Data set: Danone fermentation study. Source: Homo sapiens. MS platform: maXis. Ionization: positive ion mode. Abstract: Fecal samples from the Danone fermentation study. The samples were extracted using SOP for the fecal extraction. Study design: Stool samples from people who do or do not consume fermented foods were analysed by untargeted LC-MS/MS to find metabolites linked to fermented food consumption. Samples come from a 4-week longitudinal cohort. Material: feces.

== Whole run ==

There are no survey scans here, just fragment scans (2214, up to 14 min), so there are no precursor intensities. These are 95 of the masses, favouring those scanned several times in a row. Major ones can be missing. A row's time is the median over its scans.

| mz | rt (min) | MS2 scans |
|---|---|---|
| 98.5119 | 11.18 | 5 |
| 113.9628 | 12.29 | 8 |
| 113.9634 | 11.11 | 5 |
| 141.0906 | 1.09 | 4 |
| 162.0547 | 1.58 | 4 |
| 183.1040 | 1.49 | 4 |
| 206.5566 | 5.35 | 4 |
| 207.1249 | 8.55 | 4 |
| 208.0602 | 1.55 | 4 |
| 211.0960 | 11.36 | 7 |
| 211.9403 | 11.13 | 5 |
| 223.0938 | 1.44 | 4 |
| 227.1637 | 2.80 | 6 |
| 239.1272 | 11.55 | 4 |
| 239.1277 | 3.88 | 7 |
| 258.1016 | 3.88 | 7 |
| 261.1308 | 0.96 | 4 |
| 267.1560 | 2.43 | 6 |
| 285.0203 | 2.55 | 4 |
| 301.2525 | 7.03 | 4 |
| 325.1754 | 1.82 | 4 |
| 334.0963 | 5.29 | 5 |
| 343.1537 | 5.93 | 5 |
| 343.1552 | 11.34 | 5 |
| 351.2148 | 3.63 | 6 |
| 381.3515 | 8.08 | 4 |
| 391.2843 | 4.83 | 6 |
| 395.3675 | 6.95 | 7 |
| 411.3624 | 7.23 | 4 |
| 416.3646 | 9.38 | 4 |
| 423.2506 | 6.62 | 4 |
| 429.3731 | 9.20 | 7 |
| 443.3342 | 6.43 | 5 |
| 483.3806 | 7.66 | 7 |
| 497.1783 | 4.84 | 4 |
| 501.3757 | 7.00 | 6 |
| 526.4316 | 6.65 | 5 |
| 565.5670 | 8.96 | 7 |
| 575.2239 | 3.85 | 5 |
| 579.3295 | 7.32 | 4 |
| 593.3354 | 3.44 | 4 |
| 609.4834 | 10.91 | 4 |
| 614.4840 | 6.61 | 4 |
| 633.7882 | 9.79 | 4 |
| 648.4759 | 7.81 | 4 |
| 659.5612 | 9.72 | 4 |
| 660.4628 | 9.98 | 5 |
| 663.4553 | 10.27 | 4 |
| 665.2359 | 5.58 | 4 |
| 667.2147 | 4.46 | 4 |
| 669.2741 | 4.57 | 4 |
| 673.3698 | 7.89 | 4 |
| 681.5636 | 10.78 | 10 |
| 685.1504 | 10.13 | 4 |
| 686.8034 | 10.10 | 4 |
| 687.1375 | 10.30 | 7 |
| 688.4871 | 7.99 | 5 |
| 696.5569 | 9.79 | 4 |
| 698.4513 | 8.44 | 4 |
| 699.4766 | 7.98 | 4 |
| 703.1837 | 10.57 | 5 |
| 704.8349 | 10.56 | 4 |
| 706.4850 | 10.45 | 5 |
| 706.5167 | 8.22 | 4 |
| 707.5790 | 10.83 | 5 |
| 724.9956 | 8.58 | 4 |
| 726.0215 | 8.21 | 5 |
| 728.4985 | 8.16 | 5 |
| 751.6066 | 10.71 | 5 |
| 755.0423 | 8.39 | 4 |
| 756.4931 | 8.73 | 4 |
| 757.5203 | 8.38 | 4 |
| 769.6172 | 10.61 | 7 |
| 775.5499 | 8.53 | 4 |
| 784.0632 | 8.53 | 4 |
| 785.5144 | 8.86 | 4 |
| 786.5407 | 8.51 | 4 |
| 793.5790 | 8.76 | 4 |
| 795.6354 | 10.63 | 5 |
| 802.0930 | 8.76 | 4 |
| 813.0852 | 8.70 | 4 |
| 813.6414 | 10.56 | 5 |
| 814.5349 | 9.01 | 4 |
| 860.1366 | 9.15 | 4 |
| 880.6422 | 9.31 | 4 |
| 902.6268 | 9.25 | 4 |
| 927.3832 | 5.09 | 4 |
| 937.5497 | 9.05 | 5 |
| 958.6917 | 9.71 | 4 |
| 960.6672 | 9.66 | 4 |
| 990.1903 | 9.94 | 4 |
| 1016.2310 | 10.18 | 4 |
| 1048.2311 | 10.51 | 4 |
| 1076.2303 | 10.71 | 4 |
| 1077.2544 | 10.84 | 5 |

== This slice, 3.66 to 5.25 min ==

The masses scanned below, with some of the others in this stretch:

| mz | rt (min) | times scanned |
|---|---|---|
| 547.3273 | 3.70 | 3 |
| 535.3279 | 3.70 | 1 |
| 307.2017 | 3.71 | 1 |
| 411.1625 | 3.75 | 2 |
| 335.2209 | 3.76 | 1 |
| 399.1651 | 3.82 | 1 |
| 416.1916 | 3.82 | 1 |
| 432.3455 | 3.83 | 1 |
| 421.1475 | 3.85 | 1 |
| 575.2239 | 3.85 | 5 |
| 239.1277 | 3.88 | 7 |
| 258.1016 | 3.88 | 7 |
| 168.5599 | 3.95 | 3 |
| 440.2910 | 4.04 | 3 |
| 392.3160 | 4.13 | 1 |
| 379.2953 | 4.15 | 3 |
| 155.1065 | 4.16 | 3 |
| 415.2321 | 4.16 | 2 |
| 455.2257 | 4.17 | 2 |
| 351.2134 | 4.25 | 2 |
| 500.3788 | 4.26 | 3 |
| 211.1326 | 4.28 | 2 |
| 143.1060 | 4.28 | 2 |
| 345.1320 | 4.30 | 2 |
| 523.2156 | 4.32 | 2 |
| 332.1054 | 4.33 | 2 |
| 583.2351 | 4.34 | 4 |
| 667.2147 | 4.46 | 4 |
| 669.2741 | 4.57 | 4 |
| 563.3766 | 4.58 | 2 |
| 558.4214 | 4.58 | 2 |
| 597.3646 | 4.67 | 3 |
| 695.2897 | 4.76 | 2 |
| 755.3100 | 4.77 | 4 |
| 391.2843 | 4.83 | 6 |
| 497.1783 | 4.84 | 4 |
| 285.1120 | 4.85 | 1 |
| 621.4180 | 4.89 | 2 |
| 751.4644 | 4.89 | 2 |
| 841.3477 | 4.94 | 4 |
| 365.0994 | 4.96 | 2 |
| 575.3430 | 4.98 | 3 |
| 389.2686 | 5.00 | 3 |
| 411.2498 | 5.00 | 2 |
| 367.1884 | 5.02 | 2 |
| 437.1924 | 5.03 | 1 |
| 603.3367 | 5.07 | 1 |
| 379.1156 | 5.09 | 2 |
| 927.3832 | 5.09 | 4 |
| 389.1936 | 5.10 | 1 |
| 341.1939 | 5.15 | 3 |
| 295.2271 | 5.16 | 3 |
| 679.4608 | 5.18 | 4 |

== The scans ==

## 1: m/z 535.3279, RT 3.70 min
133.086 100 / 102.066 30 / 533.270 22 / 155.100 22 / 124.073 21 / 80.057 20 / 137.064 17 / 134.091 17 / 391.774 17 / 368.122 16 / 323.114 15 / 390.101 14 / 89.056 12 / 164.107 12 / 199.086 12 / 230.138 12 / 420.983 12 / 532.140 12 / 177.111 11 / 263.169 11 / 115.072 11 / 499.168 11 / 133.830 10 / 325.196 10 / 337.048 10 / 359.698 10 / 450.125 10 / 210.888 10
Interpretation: By mass alone: 164.107 C10H14NO+, 133.086 C6H13O3+, 102.066 C3H8N3O+. Commonly read as 133.086 (polyethylene glycol unit), though other structures fit. No formula scored well. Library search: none.

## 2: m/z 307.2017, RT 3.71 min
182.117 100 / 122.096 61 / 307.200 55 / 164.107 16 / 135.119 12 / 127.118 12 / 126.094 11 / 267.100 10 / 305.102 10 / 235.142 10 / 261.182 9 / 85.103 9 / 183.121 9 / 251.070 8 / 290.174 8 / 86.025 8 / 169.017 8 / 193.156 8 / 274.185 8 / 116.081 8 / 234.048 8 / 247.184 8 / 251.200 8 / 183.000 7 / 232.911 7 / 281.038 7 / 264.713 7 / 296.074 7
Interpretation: Best ion formula, uncertain: C17H27N2O3+.
Fragment ions: 122.096: C8H12N+; 164.107: C10H14NO+; 182.117: C10H16NO2+; 251.200: C16H27O2+ (CN2O lost); 290.174: C17H24NO3+ (NH3 lost); 307.200: C17H27N2O3+ (precursor)

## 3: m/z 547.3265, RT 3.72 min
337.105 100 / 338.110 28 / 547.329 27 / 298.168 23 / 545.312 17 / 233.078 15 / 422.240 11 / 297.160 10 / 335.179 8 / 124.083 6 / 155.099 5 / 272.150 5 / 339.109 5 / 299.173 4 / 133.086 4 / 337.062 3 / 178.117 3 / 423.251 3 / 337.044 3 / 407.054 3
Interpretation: Best ion formula, uncertain: C32H43N4O4+. A better scan would help confirm this.
Fragment ions: 233.078: C11H11N3O3+•; 297.160: C18H21N2O2+; 298.168: C18H22N2O2+•; 337.105: C18H15N3O4+•; 547.329: C32H43N4O4+ (precursor)

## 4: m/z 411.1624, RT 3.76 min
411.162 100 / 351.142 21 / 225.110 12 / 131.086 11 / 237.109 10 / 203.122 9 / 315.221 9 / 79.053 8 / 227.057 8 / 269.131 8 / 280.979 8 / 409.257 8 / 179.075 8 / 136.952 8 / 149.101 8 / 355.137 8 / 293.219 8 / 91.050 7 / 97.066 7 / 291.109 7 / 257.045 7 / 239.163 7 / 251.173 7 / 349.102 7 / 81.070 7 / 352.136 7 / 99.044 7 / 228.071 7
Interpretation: Best ion formula, uncertain: C18H28NaO9+. A better scan would help confirm this.

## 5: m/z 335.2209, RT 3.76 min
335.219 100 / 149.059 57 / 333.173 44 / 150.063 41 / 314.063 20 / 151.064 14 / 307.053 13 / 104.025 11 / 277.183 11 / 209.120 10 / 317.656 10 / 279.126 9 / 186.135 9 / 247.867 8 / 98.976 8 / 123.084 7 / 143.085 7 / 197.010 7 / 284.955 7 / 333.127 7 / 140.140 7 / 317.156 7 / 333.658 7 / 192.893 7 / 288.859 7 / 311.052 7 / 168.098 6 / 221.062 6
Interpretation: Best ion formula, uncertain: C20H31O4+.

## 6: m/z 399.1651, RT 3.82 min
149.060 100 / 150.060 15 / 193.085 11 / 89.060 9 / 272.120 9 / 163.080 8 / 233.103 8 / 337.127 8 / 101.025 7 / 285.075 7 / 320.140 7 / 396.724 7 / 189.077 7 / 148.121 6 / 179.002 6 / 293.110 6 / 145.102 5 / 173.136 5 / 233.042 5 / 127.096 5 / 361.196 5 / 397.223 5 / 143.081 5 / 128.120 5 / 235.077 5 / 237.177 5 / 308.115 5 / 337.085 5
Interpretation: Best ion formula, uncertain: C19H27O9+. A better scan would help confirm this.
Fragment ions: 89.060: C4H9O2+; 145.102: C11H13+; 149.060: C9H9O2+; 193.085: C11H13O3+; 285.075: C16H13O5+; 337.127: C17H21O7+ (C2H6O2 lost)

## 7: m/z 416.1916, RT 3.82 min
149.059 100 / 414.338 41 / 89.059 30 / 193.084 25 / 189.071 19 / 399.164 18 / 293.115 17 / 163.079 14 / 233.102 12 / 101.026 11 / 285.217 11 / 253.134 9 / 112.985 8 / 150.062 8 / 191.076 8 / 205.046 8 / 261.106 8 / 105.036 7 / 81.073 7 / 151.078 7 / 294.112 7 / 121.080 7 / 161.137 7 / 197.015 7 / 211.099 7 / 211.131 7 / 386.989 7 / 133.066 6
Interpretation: Best ion formula, uncertain: C20H26N5O5+. A better scan would help confirm this.
Fragment ions: 149.059: C9H9O2+; 193.084: C9H11N3O2+•; 233.102: C11H13N4O2+; 253.134: C16H17N2O+; 293.115: C17H15N3O2+•; 294.112: C18H16NO3+; 399.164: C20H23N4O5+ (NH3 lost)

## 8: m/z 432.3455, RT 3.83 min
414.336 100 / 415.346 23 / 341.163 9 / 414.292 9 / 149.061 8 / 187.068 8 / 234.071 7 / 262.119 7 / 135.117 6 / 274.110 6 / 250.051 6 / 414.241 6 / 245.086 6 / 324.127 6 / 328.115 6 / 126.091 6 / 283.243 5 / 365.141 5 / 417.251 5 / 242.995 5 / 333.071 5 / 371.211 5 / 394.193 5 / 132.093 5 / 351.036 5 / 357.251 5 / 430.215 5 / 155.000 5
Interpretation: Best ion formula, uncertain: C27H46NO3+.
Fragment ions: 126.091: C7H12NO+; 135.117: C10H15+; 283.243: C21H31+; 414.336: C27H44NO2+ (H2O lost)

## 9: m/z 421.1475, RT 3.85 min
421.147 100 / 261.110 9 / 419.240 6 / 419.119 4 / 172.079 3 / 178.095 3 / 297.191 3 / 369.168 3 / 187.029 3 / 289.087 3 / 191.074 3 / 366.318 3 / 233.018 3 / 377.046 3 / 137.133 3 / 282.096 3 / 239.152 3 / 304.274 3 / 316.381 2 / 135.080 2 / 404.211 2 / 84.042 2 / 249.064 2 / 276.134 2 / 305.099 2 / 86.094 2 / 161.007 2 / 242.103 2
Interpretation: Best ion formula, uncertain: C20H22N4NaO5+. Another ion of the same compound would help confirm this.

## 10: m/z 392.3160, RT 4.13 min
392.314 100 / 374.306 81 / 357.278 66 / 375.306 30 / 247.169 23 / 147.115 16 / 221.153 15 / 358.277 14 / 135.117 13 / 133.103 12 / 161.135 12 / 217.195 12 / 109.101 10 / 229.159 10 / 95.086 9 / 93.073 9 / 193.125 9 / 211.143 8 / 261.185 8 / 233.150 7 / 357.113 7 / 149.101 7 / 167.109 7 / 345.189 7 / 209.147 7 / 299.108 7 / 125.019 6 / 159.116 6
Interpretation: Composition C24H42NO3+; not identified further.
Fragment ions: 95.086: C7H11+; 109.101: C8H13+; 135.117: C10H15+; 159.116: C12H15+; 217.195: C16H25+; 221.153: C14H21O2+; 247.169: C16H23O2+; 261.185: C17H25O2+; 357.278: C24H37O2+ (H2O + NH3 lost); 374.306: C24H40NO2+ (H2O lost); 392.314: C24H42NO3+ (precursor)

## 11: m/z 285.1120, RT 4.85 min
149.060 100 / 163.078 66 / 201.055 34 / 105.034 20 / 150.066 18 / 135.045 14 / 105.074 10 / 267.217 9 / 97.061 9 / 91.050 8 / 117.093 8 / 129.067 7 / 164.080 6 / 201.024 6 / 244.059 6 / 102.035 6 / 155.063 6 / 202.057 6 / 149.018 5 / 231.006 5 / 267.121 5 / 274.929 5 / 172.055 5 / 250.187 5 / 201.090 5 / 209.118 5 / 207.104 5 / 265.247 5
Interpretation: Composition C17H17O4+; not identified further.
Ranked candidates for C17H16O4 [M+H]+: CC(COC(=O)c1ccccc1)OC(=O)c1ccccc1 (0.25); 3,9-Dimethoxypterocarpan, COc1ccc2c(c1)OC1c3ccc(OC)cc3OCC21 (0.12); none of these (0.63)
Fragment ions: 105.034: C7H5O+; 149.060: C9H9O2+; 201.055: C12H9O3+ (C5H8O lost); 201.090: C13H13O2+ (C4H4O2 lost)

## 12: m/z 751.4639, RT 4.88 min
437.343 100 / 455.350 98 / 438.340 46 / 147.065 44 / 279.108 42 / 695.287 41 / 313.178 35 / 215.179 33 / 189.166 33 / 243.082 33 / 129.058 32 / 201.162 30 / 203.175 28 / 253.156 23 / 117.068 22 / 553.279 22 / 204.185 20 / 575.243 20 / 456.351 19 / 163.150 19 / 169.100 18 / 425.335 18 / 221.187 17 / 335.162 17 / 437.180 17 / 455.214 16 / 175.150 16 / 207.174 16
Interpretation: Composition C41H67O12+; not identified further.

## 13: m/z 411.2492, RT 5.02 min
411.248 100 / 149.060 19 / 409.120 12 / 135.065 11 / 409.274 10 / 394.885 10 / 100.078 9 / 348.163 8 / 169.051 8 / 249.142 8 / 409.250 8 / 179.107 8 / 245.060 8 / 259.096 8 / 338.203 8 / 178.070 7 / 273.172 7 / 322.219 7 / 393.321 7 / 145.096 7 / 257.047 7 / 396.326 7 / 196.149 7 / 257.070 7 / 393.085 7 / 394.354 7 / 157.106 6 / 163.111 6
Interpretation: Best ion formula, uncertain: C24H36NaO4+. A better scan would help confirm this.

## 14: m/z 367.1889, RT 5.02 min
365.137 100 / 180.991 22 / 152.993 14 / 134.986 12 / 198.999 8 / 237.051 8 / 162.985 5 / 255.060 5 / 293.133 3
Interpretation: Best ion formula, uncertain: C16H32O7P+. A better scan would help confirm this. Some main peaks are unassigned, so the spectrum may be mixed.

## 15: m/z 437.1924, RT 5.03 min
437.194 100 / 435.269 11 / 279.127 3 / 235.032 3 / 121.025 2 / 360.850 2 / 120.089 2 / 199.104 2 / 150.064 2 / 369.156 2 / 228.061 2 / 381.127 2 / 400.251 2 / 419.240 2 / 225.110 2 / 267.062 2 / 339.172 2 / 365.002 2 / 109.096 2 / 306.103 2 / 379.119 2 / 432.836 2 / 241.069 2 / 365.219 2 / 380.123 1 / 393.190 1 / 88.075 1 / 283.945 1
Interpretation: Best ion formula, uncertain: C24H30NaO6+. A better scan would help confirm this.

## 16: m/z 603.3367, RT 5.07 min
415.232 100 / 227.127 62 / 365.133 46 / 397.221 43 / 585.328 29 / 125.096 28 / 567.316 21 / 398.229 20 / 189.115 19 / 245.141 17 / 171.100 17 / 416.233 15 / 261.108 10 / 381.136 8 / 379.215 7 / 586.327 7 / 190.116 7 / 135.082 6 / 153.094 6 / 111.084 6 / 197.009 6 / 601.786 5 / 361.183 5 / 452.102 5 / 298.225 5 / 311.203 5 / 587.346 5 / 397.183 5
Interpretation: Best ion formula, uncertain: C30H51O12+.
Fragment ions: 125.096: C8H13O+; 171.100: C9H15O3+; 197.009: C8H5O6+; 227.127: C12H19O4+; 361.183: C17H29O8+; 397.183: C20H29O8+; 397.221: C21H33O7+; 398.229: C21H34O7+•; 415.232: C21H35O8+; 567.316: C30H47O10+ (2 H2O lost); 585.328: C30H49O11+ (H2O lost)

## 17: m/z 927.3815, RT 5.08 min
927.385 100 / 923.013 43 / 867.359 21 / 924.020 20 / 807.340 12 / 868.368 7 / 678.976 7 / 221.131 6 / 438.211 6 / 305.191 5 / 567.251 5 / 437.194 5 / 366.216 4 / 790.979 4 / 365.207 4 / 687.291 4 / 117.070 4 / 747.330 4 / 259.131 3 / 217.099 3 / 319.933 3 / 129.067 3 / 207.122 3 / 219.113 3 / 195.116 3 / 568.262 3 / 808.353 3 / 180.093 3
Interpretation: Precursor loses C2H4O2 to 867.359. By mass alone: 117.070 C9H9+. No formula scored well. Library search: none.

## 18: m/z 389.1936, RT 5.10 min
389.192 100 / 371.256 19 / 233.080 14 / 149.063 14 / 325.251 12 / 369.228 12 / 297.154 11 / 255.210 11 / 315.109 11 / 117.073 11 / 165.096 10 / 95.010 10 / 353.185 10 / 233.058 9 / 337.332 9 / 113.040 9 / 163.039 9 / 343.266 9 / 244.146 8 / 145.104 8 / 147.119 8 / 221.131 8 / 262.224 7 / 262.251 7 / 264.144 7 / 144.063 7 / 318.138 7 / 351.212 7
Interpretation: Best ion formula, uncertain: C20H30NaO6+.

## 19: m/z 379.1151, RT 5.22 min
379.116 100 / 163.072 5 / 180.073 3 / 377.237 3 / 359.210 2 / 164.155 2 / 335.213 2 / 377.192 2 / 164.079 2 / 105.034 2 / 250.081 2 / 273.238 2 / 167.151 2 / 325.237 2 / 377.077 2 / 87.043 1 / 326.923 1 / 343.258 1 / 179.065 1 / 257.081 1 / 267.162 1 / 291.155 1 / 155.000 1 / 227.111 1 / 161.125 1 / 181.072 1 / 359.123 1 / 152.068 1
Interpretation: Best ion formula, uncertain: C20H20NaO6+.

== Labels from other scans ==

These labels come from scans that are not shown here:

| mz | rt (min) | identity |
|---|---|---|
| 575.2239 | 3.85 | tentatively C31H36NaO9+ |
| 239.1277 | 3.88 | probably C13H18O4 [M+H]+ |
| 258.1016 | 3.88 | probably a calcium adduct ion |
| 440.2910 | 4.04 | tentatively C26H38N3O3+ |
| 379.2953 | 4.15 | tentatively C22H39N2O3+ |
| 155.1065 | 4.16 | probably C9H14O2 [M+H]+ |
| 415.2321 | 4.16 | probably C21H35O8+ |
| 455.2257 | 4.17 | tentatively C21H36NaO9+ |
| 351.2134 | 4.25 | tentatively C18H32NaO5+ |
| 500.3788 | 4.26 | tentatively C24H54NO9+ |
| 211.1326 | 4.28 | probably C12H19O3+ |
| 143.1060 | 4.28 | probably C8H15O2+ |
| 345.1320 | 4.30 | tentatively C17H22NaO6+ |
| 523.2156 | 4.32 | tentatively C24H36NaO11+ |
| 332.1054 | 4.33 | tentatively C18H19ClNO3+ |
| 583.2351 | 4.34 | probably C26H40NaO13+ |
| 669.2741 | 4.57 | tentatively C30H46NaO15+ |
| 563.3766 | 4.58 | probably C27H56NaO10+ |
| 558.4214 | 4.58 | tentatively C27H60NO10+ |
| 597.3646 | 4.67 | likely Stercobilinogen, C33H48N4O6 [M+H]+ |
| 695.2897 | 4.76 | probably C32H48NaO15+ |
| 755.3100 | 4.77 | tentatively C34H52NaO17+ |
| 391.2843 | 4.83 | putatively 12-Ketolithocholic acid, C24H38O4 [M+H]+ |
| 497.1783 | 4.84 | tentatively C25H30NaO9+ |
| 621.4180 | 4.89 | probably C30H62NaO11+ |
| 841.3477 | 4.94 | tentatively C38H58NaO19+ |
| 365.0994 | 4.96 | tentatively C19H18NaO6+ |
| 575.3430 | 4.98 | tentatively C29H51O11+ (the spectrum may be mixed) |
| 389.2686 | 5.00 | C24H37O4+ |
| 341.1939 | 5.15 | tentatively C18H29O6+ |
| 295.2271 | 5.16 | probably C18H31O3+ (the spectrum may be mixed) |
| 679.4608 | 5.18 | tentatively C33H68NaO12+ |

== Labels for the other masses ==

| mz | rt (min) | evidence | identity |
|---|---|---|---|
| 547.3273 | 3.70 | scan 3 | tentatively C32H43N4O4+ |
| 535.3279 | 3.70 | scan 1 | no label |
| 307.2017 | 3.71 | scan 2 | tentatively C17H27N2O3+ |
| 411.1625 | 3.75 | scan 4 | tentatively C18H28NaO9+ |
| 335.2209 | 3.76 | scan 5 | tentatively C20H31O4+ |
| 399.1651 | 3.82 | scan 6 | tentatively C19H27O9+ |
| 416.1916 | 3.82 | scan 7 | tentatively C20H26N5O5+ |
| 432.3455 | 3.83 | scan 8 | tentatively C27H46NO3+ |
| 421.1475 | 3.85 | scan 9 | tentatively C20H22N4NaO5+ |
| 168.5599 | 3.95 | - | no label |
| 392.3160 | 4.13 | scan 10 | C24H42NO3+ |
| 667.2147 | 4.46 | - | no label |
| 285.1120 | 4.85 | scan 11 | C17H17O4+ |
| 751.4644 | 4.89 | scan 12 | probably C41H67O12+ |
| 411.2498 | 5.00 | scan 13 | tentatively C24H36NaO4+ |
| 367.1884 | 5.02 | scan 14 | tentatively C16H32O7P+ (the spectrum may be mixed) |
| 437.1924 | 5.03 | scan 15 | tentatively C24H30NaO6+ |
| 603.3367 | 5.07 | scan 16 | tentatively C30H51O12+ |
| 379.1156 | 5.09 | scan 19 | tentatively C20H20NaO6+ |
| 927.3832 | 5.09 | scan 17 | no label |
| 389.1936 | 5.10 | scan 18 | tentatively C20H30NaO6+ |